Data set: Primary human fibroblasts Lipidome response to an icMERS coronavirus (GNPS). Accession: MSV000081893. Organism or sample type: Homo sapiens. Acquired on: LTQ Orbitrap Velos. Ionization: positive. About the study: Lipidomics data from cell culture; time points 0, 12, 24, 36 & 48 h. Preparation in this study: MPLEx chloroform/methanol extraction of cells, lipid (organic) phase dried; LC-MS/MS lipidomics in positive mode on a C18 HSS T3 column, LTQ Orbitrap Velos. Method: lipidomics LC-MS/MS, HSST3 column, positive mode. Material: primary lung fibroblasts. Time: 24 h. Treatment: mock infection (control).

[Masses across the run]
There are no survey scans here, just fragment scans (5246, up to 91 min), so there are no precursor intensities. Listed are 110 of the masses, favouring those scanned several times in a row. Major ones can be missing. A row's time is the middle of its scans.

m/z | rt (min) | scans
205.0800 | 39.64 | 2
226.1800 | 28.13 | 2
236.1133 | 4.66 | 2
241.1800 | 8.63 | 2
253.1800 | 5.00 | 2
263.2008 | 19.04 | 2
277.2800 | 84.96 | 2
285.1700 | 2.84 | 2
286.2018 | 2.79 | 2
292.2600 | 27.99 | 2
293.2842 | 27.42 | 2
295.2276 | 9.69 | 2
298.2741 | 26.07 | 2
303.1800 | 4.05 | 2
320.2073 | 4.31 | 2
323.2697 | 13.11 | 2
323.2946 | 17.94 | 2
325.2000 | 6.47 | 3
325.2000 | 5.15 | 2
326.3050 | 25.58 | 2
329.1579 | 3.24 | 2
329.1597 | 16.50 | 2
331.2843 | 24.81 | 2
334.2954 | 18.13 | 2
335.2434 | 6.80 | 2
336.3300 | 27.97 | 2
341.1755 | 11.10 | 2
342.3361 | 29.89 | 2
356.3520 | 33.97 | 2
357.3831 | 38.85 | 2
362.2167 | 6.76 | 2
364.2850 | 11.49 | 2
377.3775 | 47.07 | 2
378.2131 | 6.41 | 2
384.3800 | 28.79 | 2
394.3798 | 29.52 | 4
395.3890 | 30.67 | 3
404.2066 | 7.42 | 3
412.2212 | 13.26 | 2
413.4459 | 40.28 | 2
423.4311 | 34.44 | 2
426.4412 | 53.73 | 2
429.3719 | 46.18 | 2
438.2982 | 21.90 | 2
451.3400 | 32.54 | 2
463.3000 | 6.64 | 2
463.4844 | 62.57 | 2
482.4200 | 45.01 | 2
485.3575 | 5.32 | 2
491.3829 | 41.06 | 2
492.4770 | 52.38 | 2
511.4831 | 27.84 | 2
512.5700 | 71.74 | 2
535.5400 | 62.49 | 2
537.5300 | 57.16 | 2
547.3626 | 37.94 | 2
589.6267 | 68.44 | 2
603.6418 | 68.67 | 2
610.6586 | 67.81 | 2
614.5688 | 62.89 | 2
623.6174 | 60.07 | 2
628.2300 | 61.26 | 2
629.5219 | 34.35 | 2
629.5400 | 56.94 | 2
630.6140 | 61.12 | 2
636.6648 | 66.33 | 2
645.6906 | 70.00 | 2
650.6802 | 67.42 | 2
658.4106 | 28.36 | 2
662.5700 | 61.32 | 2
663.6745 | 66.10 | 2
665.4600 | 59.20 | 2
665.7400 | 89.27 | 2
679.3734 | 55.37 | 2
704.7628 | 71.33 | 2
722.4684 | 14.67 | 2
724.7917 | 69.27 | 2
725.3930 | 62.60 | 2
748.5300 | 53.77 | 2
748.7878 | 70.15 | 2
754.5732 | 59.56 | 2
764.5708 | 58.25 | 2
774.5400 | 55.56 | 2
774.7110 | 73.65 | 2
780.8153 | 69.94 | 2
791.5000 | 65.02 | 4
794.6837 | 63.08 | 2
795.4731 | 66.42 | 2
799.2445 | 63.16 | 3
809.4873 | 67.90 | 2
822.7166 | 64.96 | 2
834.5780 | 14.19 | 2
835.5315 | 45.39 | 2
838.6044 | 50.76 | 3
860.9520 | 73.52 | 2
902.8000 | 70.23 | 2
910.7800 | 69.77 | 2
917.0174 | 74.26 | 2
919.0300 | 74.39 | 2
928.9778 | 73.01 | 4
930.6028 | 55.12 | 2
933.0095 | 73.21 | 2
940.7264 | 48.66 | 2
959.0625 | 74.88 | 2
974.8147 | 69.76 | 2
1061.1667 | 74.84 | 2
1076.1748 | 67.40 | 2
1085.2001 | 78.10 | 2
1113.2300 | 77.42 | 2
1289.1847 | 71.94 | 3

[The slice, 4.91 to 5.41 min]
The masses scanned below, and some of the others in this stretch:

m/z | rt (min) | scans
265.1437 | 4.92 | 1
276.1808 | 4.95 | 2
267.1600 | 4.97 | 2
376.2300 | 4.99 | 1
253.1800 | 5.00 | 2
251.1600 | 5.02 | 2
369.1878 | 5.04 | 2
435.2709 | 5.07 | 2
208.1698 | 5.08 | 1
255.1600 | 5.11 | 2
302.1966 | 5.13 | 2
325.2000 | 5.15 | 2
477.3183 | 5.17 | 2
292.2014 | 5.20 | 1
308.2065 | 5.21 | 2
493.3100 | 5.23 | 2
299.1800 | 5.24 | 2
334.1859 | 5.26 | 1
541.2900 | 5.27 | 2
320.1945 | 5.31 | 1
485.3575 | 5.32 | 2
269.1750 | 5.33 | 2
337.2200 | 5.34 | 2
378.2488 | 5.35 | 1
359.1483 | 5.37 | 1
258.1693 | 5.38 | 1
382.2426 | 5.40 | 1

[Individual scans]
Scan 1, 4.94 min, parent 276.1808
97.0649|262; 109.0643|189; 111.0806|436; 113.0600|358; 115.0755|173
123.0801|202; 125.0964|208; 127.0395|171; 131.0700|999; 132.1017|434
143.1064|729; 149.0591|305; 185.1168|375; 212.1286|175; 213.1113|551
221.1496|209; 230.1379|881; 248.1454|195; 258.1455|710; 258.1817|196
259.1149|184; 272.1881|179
Ion formula probably C13H26NO5+. The call may need more than this one scan.
Peak formulas, by exact mass:
  97.0649 = C6H9O+
  109.0643 = C7H9O+
  111.0806 = C7H11O+
  113.0600 = C6H9O2+
  115.0755 = C6H11O2+
  123.0801 = C8H11O+
  125.0964 = C8H13O+
  127.0395 = C6H7O3+
  131.0700 = C6H11O3+
  143.1064 = C8H15O2+
  149.0591 = C9H9O2+
  185.1168 = C10H17O3+ (loss of C3H9NO2)
  212.1286 = C11H18NO3+
  213.1113 = C11H17O4+
  230.1379 = C11H20NO4+ (loss of C2H6O)

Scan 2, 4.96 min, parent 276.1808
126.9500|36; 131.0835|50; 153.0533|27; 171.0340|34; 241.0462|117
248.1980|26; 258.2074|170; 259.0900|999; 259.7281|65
Ion formula probably C13H26NO5+. Another ion of the same compound would help confirm this. Some main peaks are unassigned, so the spectrum may be mixed.

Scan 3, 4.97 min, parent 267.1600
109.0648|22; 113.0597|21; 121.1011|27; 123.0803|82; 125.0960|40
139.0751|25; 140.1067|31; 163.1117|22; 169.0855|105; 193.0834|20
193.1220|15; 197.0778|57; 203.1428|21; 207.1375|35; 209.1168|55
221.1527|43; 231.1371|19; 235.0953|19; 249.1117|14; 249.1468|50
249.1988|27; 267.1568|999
Likely formula C15H22O4 ([M+H]+, ion C15H23O4+).
Peak formulas, by exact mass:
  109.0648 = C7H9O+
  113.0597 = C6H9O2+
  121.1011 = C9H13+
  123.0803 = C8H11O+
  125.0960 = C8H13O+
  139.0751 = C8H11O2+
  163.1117 = C11H15O+
  169.0855 = C9H13O3+ (loss of C6H10O)
  193.1220 = C12H17O2+ (loss of C3H6O2)
  203.1428 = C14H19O+ (loss of CH2O2 + H2O)
  207.1375 = C13H19O2+ (loss of C2H4O2)
  209.1168 = C12H17O3+ (loss of C3H6O)
  221.1527 = C14H21O2+ (loss of CH2O2)
  231.1371 = C15H19O2+ (loss of 2 H2O)
  249.1468 = C15H21O3+ (loss of H2O)
  267.1568 = C15H23O4+ (precursor)

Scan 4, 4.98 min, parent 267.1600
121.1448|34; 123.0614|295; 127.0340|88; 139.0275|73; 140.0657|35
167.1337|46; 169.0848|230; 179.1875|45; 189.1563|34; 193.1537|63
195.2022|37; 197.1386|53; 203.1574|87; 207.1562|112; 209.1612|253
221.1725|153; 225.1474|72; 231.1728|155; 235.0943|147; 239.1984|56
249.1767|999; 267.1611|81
The ion is C15H23O4+. This scan alone may not settle the call. Some main peaks are unassigned, so the spectrum may be mixed.

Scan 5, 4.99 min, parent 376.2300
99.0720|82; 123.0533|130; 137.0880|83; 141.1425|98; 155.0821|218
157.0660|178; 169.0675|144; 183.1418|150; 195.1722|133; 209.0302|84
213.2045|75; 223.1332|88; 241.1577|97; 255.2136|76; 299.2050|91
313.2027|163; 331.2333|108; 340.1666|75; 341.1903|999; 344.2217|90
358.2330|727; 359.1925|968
Tentatively CC(C)(CCCCCc1sccc1CCCc1ccccc1)C(=O)O (C22H30O2S, [M+NH4]+).

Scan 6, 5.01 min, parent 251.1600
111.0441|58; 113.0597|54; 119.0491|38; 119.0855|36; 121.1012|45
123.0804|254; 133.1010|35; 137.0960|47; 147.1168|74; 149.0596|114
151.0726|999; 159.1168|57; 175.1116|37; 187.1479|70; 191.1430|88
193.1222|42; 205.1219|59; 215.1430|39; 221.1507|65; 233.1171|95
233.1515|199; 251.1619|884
Ion formula probably C10H23N2O5+. The call may need more than this one scan.
Peak formulas, by exact mass:
  111.0441 = C6H7O2+
  113.0597 = C6H9O2+
  121.1012 = C9H13+
  123.0804 = C8H11O+
  137.0960 = C9H13O+
  151.0726 = C4H11N2O4+
  221.1507 = C9H21N2O4+ (loss of CH2O)
  233.1515 = C10H21N2O4+ (loss of H2O)
  251.1619 = C10H23N2O5+ (precursor)

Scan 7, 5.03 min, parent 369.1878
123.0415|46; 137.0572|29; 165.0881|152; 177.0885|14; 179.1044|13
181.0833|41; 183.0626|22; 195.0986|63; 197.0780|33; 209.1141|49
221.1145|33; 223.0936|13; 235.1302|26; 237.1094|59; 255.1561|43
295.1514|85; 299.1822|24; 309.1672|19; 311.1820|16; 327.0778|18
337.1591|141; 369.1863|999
Neutral losses: C2H4O2 to 309.1672. Candidate ion formulas, none certain: C17H30NaO7+, score 0.13.

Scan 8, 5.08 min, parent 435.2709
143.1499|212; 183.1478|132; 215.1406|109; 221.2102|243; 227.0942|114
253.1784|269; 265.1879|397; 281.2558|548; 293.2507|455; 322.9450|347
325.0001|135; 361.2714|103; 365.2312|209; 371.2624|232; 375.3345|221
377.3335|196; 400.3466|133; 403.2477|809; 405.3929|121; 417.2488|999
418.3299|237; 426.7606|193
Neutral losses: CH4O to 403.2477, C2H2O3 to 361.2714.

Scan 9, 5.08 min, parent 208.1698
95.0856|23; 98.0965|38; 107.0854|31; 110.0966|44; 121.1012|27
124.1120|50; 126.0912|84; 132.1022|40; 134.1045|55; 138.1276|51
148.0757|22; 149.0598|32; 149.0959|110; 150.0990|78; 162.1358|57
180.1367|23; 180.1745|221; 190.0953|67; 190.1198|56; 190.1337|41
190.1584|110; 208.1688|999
The ion is C13H22NO+.
Peak formulas, by exact mass:
  95.0856 = C7H11+
  98.0965 = C6H12N+
  107.0854 = C8H11+
  110.0966 = C7H12N+ (loss of C6H10O)
  121.1012 = C9H13+ (loss of C4H9NO)
  124.1120 = C8H14N+ (loss of C5H8O)
  126.0912 = C7H12NO+ (loss of C6H10)
  138.1276 = C9H16N+ (loss of C4H6O)
  149.0959 = C10H13O+ (loss of C3H9N)
  180.1367 = C11H18NO+ (loss of C2H4)
  180.1745 = C12H22N+ (loss of CO)
  190.1584 = C13H20N+ (loss of H2O)
  208.1688 = C13H22NO+ (precursor)

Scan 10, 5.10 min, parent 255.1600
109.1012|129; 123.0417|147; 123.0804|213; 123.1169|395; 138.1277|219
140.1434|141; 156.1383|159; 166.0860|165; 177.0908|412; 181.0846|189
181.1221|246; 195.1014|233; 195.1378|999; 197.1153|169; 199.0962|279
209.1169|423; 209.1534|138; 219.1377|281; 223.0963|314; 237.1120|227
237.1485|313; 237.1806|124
Ion formula probably C14H23O4+.
Peak formulas, by exact mass:
  109.1012 = C8H13+
  123.0804 = C8H11O+
  123.1169 = C9H15+
  177.0908 = C11H13O2+
  181.0846 = C10H13O3+ (loss of C4H10O)
  181.1221 = C11H17O2+ (loss of C3H6O2)
  195.1014 = C11H15O3+ (loss of C3H8O)
  195.1378 = C12H19O2+ (loss of C2H4O2)
  199.0962 = C10H15O4+ (loss of C4H8)
  209.1169 = C12H17O3+ (loss of C2H6O)
  209.1534 = C13H21O2+ (loss of CH2O2)
  219.1377 = C14H19O2+ (loss of 2 H2O)
  237.1485 = C14H21O3+ (loss of H2O)

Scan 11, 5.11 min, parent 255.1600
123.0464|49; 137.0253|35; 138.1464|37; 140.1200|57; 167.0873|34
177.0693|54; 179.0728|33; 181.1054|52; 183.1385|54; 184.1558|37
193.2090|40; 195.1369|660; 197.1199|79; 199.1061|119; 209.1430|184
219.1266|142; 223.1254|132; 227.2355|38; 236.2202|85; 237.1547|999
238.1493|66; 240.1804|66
The ion is C14H23O4+. This scan alone may not settle the call. Some main peaks are unassigned, so the spectrum may be mixed.

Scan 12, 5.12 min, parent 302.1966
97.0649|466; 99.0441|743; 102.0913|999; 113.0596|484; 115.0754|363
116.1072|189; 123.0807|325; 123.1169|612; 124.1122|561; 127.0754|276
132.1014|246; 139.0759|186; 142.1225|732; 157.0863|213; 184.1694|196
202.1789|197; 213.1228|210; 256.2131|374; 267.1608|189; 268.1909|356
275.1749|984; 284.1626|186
Ion formula probably C15H28NO5+.
Peak formulas, by exact mass:
  97.0649 = C6H9O+
  99.0441 = C5H7O2+
  102.0913 = C5H12NO+
  113.0596 = C6H9O2+
  115.0754 = C6H11O2+
  116.1072 = C6H14NO+
  123.0807 = C8H11O+
  123.1169 = C9H15+
  124.1122 = C8H14N+
  127.0754 = C7H11O2+
  132.1014 = C6H14NO2+
  139.0759 = C8H11O2+
  142.1225 = C8H16NO+
  157.0863 = C8H13O3+
  184.1694 = C11H22NO+
  202.1789 = C11H24NO2+
  267.1608 = C15H23O4+ (loss of H2O + NH3)

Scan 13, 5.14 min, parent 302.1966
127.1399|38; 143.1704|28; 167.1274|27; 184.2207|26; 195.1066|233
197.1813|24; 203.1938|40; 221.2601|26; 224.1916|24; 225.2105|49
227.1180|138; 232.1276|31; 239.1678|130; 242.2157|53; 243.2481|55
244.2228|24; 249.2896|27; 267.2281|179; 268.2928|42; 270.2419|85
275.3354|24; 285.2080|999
Ion formula probably C15H28NO5+. This scan alone may not settle the call. Some main peaks are unassigned, so the spectrum may be mixed.

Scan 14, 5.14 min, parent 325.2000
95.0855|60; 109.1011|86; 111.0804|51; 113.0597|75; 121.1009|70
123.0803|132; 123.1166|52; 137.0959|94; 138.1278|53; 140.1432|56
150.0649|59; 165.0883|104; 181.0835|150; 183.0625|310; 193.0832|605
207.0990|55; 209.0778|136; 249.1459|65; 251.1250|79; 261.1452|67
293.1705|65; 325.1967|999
Ion formula probably C16H30NaO5+. The call may need more than this one scan.
Peak formulas, by exact mass:
  95.0855 = C7H11+
  109.1011 = C8H13+
  111.0804 = C7H11O+
  113.0597 = C6H9O2+
  121.1009 = C9H13+
  123.0803 = C8H11O+
  123.1166 = C9H15+
  137.0959 = C9H13O+
  165.0883 = C8H14NaO2+
  181.0835 = C8H14NaO3+
  183.0625 = C7H12NaO4+
  193.0832 = C9H14NaO3+
  207.0990 = C10H16NaO3+
  209.0778 = C9H14NaO4+
  249.1459 = C13H22NaO3+ (loss of C3H8O2)
  251.1250 = C12H20NaO4+ (loss of C4H10O)
  293.1705 = C15H26NaO4+ (loss of CH4O)
  325.1967 = C16H30NaO5+ (precursor)

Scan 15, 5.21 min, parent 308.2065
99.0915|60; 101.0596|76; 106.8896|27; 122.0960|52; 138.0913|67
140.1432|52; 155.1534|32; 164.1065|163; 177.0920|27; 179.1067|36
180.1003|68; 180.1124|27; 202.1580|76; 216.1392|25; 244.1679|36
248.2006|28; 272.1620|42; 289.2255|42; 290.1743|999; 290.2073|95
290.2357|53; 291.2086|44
By mass alone: 140.1432 C9H18N+, 99.0915 C5H11N2+. Candidate ion formulas, none certain: C14H30NO6+, score 0.42; C15H26N5O2+, score 0.08.

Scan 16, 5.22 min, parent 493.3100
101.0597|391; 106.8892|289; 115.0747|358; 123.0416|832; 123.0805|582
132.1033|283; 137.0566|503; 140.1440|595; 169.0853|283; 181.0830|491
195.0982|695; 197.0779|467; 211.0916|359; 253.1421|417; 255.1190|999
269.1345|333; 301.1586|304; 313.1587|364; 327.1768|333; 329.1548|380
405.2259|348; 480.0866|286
By mass alone: 140.1440 C9H18N+.

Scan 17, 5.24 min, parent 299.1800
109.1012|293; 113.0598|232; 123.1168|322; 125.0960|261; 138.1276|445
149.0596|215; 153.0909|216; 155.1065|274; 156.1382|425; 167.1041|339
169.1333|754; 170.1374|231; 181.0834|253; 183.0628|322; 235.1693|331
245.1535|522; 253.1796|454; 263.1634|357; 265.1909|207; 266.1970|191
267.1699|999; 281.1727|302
Neutral losses: H2S to 265.1909. By mass alone: 138.1276 C9H16N+, 123.1168 C9H15+, 109.1012 C8H13+.

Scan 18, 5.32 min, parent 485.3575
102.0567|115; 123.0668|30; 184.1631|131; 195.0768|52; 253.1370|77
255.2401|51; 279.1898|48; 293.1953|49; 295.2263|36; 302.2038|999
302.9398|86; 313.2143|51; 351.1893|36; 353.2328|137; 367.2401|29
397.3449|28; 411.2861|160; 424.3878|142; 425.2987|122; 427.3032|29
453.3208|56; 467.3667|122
The ion is C26H49N2O6+. This scan alone may not settle the call. Some main peaks are unassigned, so the spectrum may be mixed.

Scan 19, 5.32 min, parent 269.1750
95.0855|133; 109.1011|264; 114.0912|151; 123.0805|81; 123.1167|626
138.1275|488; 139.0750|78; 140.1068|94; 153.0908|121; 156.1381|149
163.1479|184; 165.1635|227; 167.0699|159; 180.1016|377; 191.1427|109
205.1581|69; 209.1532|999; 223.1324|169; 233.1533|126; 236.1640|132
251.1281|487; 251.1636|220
The ion is C15H25O4+.
Peak formulas, by exact mass:
  95.0855 = C7H11+
  109.1011 = C8H13+
  123.0805 = C8H11O+
  123.1167 = C9H15+
  139.0750 = C8H11O2+
  153.0908 = C9H13O2+
  163.1479 = C12H19+
  165.1635 = C12H21+
  167.0699 = C9H11O3+
  191.1427 = C13H19O+ (loss of C2H6O3)
  205.1581 = C14H21O+ (loss of CH2O2 + H2O)
  209.1532 = C13H21O2+ (loss of C2H4O2)
  223.1324 = C13H19O3+ (loss of C2H6O)
  233.1533 = C15H21O2+ (loss of 2 H2O)
  251.1636 = C15H23O3+ (loss of H2O)

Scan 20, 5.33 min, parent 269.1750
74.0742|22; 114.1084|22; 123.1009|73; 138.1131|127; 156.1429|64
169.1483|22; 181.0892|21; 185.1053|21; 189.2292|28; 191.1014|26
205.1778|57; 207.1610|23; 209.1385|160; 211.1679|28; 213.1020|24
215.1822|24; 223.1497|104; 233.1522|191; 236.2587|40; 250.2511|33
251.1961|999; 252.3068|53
The ion is C15H25O4+. This scan alone may not settle the call. Some main peaks are unassigned, so the spectrum may be mixed.

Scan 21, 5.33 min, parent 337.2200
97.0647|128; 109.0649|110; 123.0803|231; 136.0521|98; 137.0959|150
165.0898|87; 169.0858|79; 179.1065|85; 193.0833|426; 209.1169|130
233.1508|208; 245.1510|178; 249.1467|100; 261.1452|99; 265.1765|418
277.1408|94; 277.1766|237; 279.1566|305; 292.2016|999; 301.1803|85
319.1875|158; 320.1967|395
Candidate ion formulas, none certain: C17H29N4O3+, score 0.59. If right, neutral C17H28N4O3, [M+H]+. If C17H29N4O3+: peaks explained: 320.1967 C17H26N3O3+, 292.2016 C16H26N3O2+, 209.1169 C12H17O3+, 179.1065 C11H15O2+, 169.0858 C9H13O3+, 137.0959 C9H13O+, 123.0803 C8H11O+, 109.0649 C7H9O+, 97.0647 C6H9O+.

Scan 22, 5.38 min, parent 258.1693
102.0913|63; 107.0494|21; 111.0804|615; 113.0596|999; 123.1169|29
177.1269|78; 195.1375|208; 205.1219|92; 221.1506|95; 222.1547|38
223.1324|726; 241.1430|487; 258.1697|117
Likely formula C13H20O4 ([M+NH4]+, ion C13H24NO4+). Class: Lactones.
Peak formulas, by exact mass:
  111.0804 = C7H11O+
  113.0596 = C6H9O2+
  177.1269 = C12H17O+
  195.1375 = C12H19O2+ (loss of CH5NO2)
  205.1219 = C13H17O2+ (loss of 2 H2O + NH3)
  223.1324 = C13H19O3+ (loss of H2O + NH3)
  241.1430 = C13H21O4+ (loss of NH3)
  258.1697 = C13H24NO4+ (precursor)

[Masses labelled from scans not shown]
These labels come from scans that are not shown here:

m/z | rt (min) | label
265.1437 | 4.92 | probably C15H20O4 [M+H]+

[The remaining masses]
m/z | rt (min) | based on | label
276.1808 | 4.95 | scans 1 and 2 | tentatively C13H26NO5+
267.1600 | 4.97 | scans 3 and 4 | probably C15H22O4 [M+H]+
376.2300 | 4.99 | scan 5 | tentatively CC(C)(CCCCCc1sccc1CCCc1ccccc1)C(=O)O, C22H30O2S [M+NH4]+
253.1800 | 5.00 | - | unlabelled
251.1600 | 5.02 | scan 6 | tentatively C10H23N2O5+
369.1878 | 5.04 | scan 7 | unlabelled
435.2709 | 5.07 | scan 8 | unlabelled
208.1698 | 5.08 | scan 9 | C13H22NO+
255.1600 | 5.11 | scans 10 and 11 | tentatively C14H23O4+
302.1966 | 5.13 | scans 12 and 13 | tentatively C15H28NO5+
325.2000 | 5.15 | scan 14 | tentatively C16H30NaO5+
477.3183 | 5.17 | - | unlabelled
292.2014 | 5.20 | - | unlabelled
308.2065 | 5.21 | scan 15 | unlabelled
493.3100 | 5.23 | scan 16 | unlabelled
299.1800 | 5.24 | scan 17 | unlabelled
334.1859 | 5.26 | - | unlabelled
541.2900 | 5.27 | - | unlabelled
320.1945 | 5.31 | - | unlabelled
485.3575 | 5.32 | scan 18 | probably C26H49N2O6+ (the spectrum may be mixed)
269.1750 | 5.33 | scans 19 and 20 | C15H25O4+
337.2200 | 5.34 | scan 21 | unlabelled
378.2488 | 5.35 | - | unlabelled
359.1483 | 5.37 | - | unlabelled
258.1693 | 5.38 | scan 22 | probably C13H20O4 [M+NH4]+
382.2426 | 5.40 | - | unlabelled